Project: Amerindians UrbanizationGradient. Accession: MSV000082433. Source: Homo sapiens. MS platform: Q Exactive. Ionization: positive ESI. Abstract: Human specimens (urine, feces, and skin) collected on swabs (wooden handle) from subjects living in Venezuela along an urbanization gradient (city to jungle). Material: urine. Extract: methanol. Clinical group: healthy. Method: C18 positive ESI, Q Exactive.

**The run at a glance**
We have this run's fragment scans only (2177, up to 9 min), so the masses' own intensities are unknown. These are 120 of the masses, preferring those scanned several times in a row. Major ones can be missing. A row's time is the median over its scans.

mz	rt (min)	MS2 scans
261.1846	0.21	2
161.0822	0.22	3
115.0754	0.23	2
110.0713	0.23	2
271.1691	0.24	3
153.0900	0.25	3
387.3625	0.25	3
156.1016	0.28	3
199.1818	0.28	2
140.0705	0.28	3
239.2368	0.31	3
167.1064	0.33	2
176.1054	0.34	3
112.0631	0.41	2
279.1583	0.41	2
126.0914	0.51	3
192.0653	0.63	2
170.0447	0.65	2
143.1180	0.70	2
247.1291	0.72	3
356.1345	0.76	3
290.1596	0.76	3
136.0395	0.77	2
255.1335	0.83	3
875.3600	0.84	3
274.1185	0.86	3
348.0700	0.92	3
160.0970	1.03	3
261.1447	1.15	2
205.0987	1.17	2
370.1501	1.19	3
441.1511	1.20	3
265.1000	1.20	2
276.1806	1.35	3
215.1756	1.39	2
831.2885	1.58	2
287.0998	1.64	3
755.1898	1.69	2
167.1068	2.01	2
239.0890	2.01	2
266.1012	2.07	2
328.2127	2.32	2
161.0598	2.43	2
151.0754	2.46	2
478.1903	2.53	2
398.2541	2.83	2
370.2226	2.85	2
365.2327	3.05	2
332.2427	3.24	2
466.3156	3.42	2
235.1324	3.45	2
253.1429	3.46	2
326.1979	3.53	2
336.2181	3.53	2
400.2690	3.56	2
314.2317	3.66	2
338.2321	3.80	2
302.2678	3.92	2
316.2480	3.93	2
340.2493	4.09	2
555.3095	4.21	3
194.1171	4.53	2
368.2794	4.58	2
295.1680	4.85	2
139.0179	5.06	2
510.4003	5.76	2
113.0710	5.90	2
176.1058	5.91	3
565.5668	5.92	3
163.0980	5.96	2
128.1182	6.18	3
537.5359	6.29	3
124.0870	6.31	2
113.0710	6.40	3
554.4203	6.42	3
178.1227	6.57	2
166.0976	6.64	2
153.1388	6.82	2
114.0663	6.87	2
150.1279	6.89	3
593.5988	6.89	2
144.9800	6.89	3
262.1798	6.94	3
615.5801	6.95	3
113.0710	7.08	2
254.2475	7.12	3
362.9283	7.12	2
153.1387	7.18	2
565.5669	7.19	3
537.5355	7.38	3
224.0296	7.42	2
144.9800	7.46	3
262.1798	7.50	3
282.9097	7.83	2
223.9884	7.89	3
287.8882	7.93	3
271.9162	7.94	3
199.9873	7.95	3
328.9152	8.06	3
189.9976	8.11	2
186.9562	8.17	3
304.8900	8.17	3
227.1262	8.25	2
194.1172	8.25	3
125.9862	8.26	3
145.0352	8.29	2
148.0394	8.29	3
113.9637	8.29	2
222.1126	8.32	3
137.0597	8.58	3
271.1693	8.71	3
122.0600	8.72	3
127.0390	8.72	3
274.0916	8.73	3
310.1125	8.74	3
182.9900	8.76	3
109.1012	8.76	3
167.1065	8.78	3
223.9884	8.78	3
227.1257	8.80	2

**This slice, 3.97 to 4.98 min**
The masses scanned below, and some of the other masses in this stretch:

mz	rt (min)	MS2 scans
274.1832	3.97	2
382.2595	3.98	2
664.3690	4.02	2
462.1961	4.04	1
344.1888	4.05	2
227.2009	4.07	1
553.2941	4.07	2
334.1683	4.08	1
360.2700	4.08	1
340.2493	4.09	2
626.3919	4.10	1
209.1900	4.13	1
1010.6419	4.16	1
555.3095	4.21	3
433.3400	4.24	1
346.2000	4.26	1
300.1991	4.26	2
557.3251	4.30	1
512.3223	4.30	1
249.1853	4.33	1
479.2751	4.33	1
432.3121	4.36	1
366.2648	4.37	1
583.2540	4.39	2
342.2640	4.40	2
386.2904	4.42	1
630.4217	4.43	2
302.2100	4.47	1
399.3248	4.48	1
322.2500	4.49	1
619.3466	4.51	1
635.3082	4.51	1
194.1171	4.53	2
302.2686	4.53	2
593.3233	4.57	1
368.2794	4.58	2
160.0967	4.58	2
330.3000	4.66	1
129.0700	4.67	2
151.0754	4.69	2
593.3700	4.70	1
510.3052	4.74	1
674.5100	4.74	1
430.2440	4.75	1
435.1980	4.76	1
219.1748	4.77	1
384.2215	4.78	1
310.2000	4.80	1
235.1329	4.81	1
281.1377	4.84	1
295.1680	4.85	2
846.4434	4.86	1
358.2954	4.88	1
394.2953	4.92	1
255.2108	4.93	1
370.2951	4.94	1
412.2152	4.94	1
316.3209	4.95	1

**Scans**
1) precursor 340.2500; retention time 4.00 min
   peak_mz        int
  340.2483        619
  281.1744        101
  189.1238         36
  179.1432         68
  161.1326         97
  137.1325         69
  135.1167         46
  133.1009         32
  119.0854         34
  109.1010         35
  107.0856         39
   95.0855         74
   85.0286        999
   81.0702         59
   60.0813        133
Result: acylcarnitine; CAR 12:2; C19H33NO4; [M+H]+. Double-bond position and branching are not determined.
Annotated peaks:
60.0813 C3H10N+
81.0702 C6H9+
85.0286 C4H5O2+
95.0855 C7H11+
135.1167 C10H15+
137.1325 C10H17+
161.1326 C12H17+
179.1432 C12H19O+
281.1744 C16H25O4+
340.2483 C19H34NO4+ (precursor)

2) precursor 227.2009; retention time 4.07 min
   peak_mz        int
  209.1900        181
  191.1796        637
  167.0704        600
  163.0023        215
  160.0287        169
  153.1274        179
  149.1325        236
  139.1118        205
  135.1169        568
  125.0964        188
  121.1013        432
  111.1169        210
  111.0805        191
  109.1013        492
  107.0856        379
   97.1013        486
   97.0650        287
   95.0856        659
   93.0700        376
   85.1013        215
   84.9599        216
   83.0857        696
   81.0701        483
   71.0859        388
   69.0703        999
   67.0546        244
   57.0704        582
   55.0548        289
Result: The ion is C14H27O2+.
Annotated peaks:
55.0548 C4H7+
57.0704 C4H9+
67.0546 C5H7+
69.0703 C5H9+
71.0859 C5H11+
81.0701 C6H9+
83.0857 C6H11+
85.1013 C6H13+
93.0700 C7H9+
95.0856 C7H11+
97.0650 C6H9O+
97.1013 C7H13+
107.0856 C8H11+
109.1013 C8H13+
111.0805 C7H11O+
111.1169 C8H15+
121.1013 C9H13+
125.0964 C8H13O+
139.1118 C9H15O+
149.1325 C11H17+
153.1274 C10H17O+
191.1796 C14H23+
209.1900 C14H25O+

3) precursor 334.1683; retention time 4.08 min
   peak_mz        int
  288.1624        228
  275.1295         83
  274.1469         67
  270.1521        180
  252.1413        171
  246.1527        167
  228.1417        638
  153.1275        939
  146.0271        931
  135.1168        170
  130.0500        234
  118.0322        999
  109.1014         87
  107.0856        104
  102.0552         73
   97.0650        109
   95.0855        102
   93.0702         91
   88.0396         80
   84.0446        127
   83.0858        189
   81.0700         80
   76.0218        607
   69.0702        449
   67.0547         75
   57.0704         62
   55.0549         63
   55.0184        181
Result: C15H28NO5S+; most likely C15H27NO5S as [M+H]+. No structure assigned. Likely class: Carboxylic acids and derivatives.
Annotated peaks:
55.0184 C3H3O+
55.0549 C4H7+
57.0704 C4H9+
67.0547 C5H7+
69.0702 C5H9+
76.0218 C2H6NS+
81.0700 C6H9+
83.0858 C6H11+
84.0446 C4H6NO+
88.0396 C3H6NO2+
93.0702 C7H9+
95.0855 C7H11+
97.0650 C6H9O+
102.0552 C4H8NO2+
107.0856 C8H11+
109.1014 C8H13+
118.0322 C4H8NOS+
130.0500 C5H8NO3+
135.1168 C10H15+
146.0271 C5H8NO2S+
153.1275 C10H17O+
228.1417 C12H22NOS+
246.1527 C12H24NO2S+
252.1413 C14H22NOS+
270.1521 C14H24NO2S+
274.1469 C13H24NO3S+
288.1624 C14H26NO3S+
Structure candidates for C15H27NO5S [M+H]+, most likely first:
11% CCCCCCCC(CC(=O)O)SCC(NC(C)=O)C(=O)O (in silico)
4% CCCCCCCC(O)CC(=O)SCC(NC(C)=O)C(=O)O (in silico)
85% other

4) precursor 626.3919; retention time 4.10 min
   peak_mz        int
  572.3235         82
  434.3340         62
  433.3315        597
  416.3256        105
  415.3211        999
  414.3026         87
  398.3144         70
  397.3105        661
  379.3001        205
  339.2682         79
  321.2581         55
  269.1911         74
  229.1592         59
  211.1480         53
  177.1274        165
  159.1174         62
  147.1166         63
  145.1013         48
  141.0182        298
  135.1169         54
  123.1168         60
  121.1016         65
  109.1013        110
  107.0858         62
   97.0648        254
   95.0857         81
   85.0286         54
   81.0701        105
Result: C33H56NO10+; most likely C33H52O10 as [M+NH4]+. No structure assigned. Likely class: Steroids and steroid derivatives.
Annotated peaks:
81.0701 C6H9+
85.0286 C4H5O2+
95.0857 C7H11+
97.0648 C6H9O+
107.0858 C8H11+
109.1013 C8H13+
121.1016 C9H13+
123.1168 C9H15+
135.1169 C10H15+
141.0182 C6H5O4+
145.1013 C11H13+
147.1166 C11H15+
159.1174 C12H15+
177.1274 C12H17O+
211.1480 C16H19+
229.1592 C16H21O+
269.1911 C19H25O+
321.2581 C24H33+
339.2682 C24H35O+
397.3105 C27H41O2+
414.3026 C26H40NO3+
415.3211 C27H43O3+
433.3315 C27H45O4+

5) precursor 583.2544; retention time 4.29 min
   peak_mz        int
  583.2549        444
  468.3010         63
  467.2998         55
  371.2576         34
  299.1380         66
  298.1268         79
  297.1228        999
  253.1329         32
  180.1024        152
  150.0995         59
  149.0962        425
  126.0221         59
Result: Best ion formula, uncertain: C33H35N4O6+.
Annotated peaks:
149.0962 C10H13O+
180.1024 C10H14NO2+
297.1228 C17H17N2O3+
299.1380 C17H19N2O3+
583.2549 C33H35N4O6+ (precursor)
Structure candidates for C33H34N4O6 [M+H]+, most likely first:
10% C=CC1=C(C)C(=O)NC1=Cc1[nH]c(Cc2[nH]c3c(c2CCC(=O)O)C(C)C2=C(C=C)C(=O)NC2=C3)c(CCC(=O)O)c1C
90% other

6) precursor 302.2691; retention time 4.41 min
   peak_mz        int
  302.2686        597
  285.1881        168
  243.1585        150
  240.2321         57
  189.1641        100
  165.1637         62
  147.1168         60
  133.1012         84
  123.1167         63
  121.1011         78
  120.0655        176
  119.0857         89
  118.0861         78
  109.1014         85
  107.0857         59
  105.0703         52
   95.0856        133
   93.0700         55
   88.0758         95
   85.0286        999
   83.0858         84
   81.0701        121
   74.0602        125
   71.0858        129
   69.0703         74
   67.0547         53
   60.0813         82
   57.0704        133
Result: Best ion formula, uncertain: C17H36NO3+.
Annotated peaks:
57.0704 C4H9+
60.0813 C3H10N+
67.0547 C5H7+
69.0703 C5H9+
71.0858 C5H11+
74.0602 C3H8NO+
81.0701 C6H9+
83.0858 C6H11+
85.0286 C4H5O2+
88.0758 C4H10NO+
93.0700 C7H9+
95.0856 C7H11+
105.0703 C8H9+
107.0857 C8H11+
109.1014 C8H13+
118.0861 C5H12NO2+
119.0857 C9H11+
120.0655 C4H10NO3+
121.1011 C9H13+
123.1167 C9H15+
133.1012 C10H13+
147.1168 C11H15+
165.1637 C12H21+
189.1641 C14H21+
240.2321 C15H30NO+
302.2686 C17H36NO3+ (precursor)

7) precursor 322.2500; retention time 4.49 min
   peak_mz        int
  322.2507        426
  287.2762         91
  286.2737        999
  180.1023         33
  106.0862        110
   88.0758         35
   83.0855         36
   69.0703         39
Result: Precursor loses HCl to 286.2737. Small ions: 106.0862 C4H12NO2+. Formula: undetermined. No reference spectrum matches.

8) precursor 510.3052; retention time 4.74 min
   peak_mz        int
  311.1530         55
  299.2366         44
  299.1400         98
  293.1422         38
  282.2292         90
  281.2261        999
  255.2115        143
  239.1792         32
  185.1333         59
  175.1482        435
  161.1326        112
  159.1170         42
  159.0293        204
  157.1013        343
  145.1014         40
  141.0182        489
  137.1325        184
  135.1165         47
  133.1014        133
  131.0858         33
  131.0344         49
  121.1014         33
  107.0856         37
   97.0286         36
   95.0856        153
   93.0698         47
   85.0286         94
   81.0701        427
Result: Candidate ion formulas, none certain: C27H44NO8+ 0.65. If C27H44NO8+: fragment formulas: 299.2366 C21H31O+, 281.2261 C21H29+, 255.2115 C19H27+, 185.1333 C14H17+, 175.1482 C13H19+, 161.1326 C12H17+, 159.1170 C12H15+, 159.0293 C6H7O5+, 157.1013 C12H13+, 145.1014 C11H13+, 141.0182 C6H5O4+, 137.1325 C10H17+, 135.1165 C10H15+, 133.1014 C10H13+, 131.0344 C5H7O4+, 95.0856 C7H11+, 93.0698 C7H9+, 85.0286 C4H5O2+, 81.0701 C6H9+. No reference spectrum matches.

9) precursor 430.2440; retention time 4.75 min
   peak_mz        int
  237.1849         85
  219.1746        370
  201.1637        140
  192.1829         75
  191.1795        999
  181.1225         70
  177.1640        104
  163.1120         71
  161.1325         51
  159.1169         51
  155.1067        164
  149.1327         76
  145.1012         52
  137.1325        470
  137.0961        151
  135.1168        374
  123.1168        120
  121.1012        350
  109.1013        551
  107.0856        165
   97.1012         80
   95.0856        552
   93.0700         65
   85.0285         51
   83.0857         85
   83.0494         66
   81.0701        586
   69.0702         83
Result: C21H36NO8+; most likely C21H32O8 as [M+NH4]+. No structure assigned.
Annotated peaks:
69.0702 C5H9+
81.0701 C6H9+
83.0494 C5H7O+
83.0857 C6H11+
85.0285 C4H5O2+
93.0700 C7H9+
95.0856 C7H11+
97.1012 C7H13+
107.0856 C8H11+
109.1013 C8H13+
121.1012 C9H13+
123.1168 C9H15+
135.1168 C10H15+
137.0961 C9H13O+
137.1325 C10H17+
145.1012 C11H13+
149.1327 C11H17+
155.1067 C9H15O2+
159.1169 C12H15+
161.1325 C12H17+
163.1120 C11H15O+
177.1640 C13H21+
181.1225 C11H17O2+
191.1795 C14H23+
201.1637 C15H21+
219.1746 C15H23O+
237.1849 C15H25O2+

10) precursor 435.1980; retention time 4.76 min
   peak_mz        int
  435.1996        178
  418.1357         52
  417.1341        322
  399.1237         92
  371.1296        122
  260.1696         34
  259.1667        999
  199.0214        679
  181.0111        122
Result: Appears at about the same time as scan 9, and the two masses fit one molecule, C21H32O8, as [M+NH4]+ there and [M+Na]+ here. So this ion is probably C21H32NaO8+.
Annotated peaks:
181.0111 C6H6NaO5+
199.0214 C6H8NaO6+
259.1667 C15H24NaO2+
435.1996 C21H32NaO8+ (precursor)

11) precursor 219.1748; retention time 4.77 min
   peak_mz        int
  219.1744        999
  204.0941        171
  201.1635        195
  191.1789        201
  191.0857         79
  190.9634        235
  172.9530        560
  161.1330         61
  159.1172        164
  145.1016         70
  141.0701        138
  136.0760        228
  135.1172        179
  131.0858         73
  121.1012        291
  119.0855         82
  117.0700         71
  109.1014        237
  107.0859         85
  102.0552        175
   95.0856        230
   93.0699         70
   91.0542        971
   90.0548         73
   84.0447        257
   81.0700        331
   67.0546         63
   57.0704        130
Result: The ion is C15H23O+.
Annotated peaks:
57.0704 C4H9+
67.0546 C5H7+
81.0700 C6H9+
91.0542 C7H7+
93.0699 C7H9+
95.0856 C7H11+
107.0859 C8H11+
109.1014 C8H13+
117.0700 C9H9+
119.0855 C9H11+
121.1012 C9H13+
131.0858 C10H11+
135.1172 C10H15+
145.1016 C11H13+
159.1172 C12H15+
161.1330 C12H17+
191.1789 C14H23+
201.1635 C15H21+
219.1744 C15H23O+ (precursor)

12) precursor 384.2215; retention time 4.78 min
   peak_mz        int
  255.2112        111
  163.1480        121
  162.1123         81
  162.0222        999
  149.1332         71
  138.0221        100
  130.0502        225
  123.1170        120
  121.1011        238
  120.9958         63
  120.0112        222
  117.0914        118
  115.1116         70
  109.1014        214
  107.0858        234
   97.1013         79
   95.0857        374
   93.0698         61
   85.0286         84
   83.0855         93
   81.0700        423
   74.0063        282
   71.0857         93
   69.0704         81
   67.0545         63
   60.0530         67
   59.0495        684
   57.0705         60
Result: C20H34NO4S+; most likely C20H33NO4S as [M+H]+. No structure assigned.
Annotated peaks:
57.0705 C4H9+
59.0495 C3H7O+
67.0545 C5H7+
69.0704 C5H9+
71.0857 C5H11+
74.0063 C2H4NS+
81.0700 C6H9+
83.0855 C6H11+
85.0286 C4H5O2+
93.0698 C7H9+
95.0857 C7H11+
97.1013 C7H13+
107.0858 C8H11+
109.1014 C8H13+
115.1116 C7H15O+
117.0914 C6H13O2+
120.0112 C3H6NO2S+
120.9958 C3H5O3S+
121.1011 C9H13+
123.1170 C9H15+
130.0502 C5H8NO3+
138.0221 C3H8NO3S+
149.1332 C11H17+
162.0222 C5H8NO3S+
162.1123 C7H16NO3+
163.1480 C12H19+
255.2112 C19H27+

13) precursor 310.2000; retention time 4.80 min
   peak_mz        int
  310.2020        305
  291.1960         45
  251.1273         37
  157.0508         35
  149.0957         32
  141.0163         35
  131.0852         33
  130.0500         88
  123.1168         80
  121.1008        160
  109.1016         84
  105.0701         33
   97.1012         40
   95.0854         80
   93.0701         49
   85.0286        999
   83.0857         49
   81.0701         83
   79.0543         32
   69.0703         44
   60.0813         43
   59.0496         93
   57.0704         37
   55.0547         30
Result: [M+H]+ of CAR 10:3, C17H27NO4 (rule-based lipid annotation). The chain is known only by its carbons and double bonds.
Annotated peaks:
59.0496 C3H7O+
60.0813 C3H10N+
69.0703 C5H9+
81.0701 C6H9+
83.0857 C6H11+
85.0286 C4H5O2+
93.0701 C7H9+
95.0854 C7H11+
97.1012 C7H13+
109.1016 C8H13+
121.1008 C9H13+
123.1168 C9H15+
130.0500 C5H8NO3+
310.2020 C17H28NO4+ (precursor)

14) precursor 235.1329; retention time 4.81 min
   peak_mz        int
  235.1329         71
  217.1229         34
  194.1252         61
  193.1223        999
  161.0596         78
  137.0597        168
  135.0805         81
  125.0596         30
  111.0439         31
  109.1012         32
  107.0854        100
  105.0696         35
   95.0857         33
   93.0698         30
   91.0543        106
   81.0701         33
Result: The ion is C14H19O3+.
Annotated peaks:
91.0543 C7H7+
107.0854 C8H11+
135.0805 C9H11O+
137.0597 C8H9O2+
161.0596 C10H9O2+
193.1223 C12H17O2+
235.1329 C14H19O3+ (precursor)

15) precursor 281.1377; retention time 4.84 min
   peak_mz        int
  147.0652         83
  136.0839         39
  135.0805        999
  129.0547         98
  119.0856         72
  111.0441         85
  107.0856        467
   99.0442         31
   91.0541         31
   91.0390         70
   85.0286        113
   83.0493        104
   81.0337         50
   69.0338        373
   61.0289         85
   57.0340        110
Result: The ion is C15H21O5+.
Annotated peaks:
57.0340 C3H5O+
61.0289 C2H5O2+
69.0338 C4H5O+
81.0337 C5H5O+
83.0493 C5H7O+
85.0286 C4H5O2+
91.0390 C3H7O3+
107.0856 C8H11+
111.0441 C6H7O2+
119.0856 C9H11+
129.0547 C6H9O3+
135.0805 C9H11O+
147.0652 C6H11O4+
Structure candidates for C15H22O6 [M+H-H2O]+, most likely first:
27% Cc1ccc(C2OC(CO)C(O)C(C(O)CO)O2)cc1C
9% Cc1ccc(C2OCC(O)C(C(O)C(O)CO)O2)cc1C
7% Cc1ccc(C2OCC(O)C(C(O)C(O)CO)O2)c(C)c1
57% other

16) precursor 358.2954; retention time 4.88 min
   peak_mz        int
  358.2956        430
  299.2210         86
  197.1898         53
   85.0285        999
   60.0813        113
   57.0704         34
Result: Level 3: CAR 13:0 | C20H39NO4 | [M+H]+. Branching and the place of the chain on the backbone are not determined.
Annotated peaks:
60.0813 C3H10N+
85.0285 C4H5O2+
197.1898 C13H25O+
299.2210 C17H31O4+
358.2956 C20H40NO4+ (precursor)

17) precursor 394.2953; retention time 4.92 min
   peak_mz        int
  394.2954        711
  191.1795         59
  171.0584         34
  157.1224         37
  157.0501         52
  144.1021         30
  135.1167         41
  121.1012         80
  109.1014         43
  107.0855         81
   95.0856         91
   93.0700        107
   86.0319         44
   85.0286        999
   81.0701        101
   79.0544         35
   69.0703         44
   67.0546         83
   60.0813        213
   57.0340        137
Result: The ion is C23H40NO4+. Likely class: Fatty Acyls.
Annotated peaks:
57.0340 C3H5O+
60.0813 C3H10N+
67.0546 C5H7+
69.0703 C5H9+
81.0701 C6H9+
85.0286 C4H5O2+
93.0700 C7H9+
95.0856 C7H11+
107.0855 C8H11+
109.1014 C8H13+
121.1012 C9H13+
135.1167 C10H15+
157.0501 C7H9O4+
191.1795 C14H23+
394.2954 C23H40NO4+ (precursor)

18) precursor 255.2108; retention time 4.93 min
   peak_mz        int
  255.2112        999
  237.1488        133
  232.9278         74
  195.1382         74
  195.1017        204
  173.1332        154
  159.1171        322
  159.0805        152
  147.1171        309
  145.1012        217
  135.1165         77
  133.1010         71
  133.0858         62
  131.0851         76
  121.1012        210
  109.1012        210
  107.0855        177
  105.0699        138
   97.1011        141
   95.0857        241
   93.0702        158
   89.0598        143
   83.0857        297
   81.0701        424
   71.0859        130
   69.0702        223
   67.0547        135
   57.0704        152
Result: The ion is C19H27+.
Annotated peaks:
57.0704 C4H9+
67.0547 C5H7+
69.0702 C5H9+
71.0859 C5H11+
81.0701 C6H9+
83.0857 C6H11+
93.0702 C7H9+
95.0857 C7H11+
97.1011 C7H13+
105.0699 C8H9+
107.0855 C8H11+
109.1012 C8H13+
121.1012 C9H13+
131.0851 C10H11+
133.1010 C10H13+
135.1165 C10H15+
145.1012 C11H13+
147.1171 C11H15+
159.1171 C12H15+
173.1332 C13H17+
255.2112 C19H27+ (precursor)

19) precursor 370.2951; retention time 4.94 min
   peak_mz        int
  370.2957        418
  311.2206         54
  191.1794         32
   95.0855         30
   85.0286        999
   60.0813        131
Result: Fragments are those of a acylcarnitine. Mass fits CAR 14:1, C21H39NO4, as [M+H]+.
Annotated peaks:
60.0813 C3H10N+
85.0286 C4H5O2+
311.2206 C18H31O4+
370.2957 C21H40NO4+ (precursor)

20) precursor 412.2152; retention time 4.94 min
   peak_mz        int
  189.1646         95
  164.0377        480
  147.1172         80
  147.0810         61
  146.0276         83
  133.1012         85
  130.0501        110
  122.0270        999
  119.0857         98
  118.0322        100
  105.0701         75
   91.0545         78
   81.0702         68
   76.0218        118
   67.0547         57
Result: C21H34NO5S+; most likely C21H33NO5S as [M+H]+. No structure assigned. Likely class: Carboxylic acids and derivatives.
Annotated peaks:
67.0547 C5H7+
76.0218 C2H6NS+
81.0702 C6H9+
91.0545 C7H7+
105.0701 C8H9+
118.0322 C4H8NOS+
119.0857 C9H11+
122.0270 C3H8NO2S+
130.0501 C5H8NO3+
133.1012 C10H13+
146.0276 C5H8NO2S+
147.0810 C10H11O+
147.1172 C11H15+
164.0377 C5H10NO3S+
189.1646 C14H21+
Structure candidates for C21H33NO5S [M+H]+, most likely first:
14% CCCCCCCC=CC=CC=CC(CC(=O)O)SCC(NC(C)=O)C(=O)O (in silico)
3% CCCCCC=CC=CC=CC(CCCC(=O)O)SCC(NC(C)=O)C(=O)O (in silico)
83% other

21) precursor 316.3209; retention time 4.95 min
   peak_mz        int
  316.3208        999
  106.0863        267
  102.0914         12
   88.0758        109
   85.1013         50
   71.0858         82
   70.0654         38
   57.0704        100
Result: The ion is C19H42NO2+.
Annotated peaks:
57.0704 C4H9+
71.0858 C5H11+
85.1013 C6H13+
316.3208 C19H42NO2+ (precursor)

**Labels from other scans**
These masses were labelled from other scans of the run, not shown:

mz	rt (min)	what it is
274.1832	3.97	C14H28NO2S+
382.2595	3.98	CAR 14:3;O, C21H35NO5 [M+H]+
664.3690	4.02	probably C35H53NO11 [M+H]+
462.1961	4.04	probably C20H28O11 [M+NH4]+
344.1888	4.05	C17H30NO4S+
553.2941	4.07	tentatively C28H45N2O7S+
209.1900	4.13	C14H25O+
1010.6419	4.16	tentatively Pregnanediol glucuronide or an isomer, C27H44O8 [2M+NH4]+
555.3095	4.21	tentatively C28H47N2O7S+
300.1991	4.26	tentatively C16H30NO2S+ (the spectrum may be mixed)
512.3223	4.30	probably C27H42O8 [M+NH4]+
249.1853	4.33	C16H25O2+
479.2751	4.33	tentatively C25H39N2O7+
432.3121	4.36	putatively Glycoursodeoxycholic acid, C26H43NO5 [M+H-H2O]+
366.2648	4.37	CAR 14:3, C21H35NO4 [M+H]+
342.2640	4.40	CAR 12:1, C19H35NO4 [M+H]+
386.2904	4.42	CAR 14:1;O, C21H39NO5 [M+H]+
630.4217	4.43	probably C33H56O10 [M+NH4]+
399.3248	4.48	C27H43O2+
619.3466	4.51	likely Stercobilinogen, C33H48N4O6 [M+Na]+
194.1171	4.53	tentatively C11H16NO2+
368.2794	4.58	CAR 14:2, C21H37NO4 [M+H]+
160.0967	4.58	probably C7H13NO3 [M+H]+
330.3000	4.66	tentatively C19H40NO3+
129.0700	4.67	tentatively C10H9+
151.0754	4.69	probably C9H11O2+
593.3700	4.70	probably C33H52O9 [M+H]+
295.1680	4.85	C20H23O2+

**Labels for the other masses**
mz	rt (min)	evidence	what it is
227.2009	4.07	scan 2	C14H27O2+
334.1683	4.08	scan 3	probably C15H27NO5S [M+H]+
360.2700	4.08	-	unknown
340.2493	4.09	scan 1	CAR 12:2, C19H33NO4 [M+H]+
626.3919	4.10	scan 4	probably C33H52O10 [M+NH4]+
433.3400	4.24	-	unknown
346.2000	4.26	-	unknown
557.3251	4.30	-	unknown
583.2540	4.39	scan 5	tentatively C33H35N4O6+
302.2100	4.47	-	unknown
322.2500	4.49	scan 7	unknown
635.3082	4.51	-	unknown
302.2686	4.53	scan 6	tentatively C17H36NO3+
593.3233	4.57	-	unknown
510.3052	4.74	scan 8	unknown
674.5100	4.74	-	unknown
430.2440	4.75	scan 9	probably C21H32O8 [M+NH4]+
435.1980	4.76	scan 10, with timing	probably [M+Na]+ of the molecule that gives 430.2440 (C21H32O8)
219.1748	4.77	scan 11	C15H23O+
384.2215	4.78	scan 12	probably C20H33NO4S [M+H]+
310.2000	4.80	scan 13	CAR 10:3, C17H27NO4 [M+H]+
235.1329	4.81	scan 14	C14H19O3+
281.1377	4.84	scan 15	C15H21O5+
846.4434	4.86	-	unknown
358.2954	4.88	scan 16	CAR 13:0, C20H39NO4 [M+H]+
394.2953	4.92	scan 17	C23H40NO4+
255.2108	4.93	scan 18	C19H27+
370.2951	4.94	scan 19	CAR 14:1, C21H39NO4 [M+H]+
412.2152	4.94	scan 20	probably C21H33NO5S [M+H]+
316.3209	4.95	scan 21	C19H42NO2+

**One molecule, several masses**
- At 4.75 min, 2 masses probably come from one molecule, C21H32O8: 430.2440 [M+NH4]+ and 435.1980 [M+Na]+.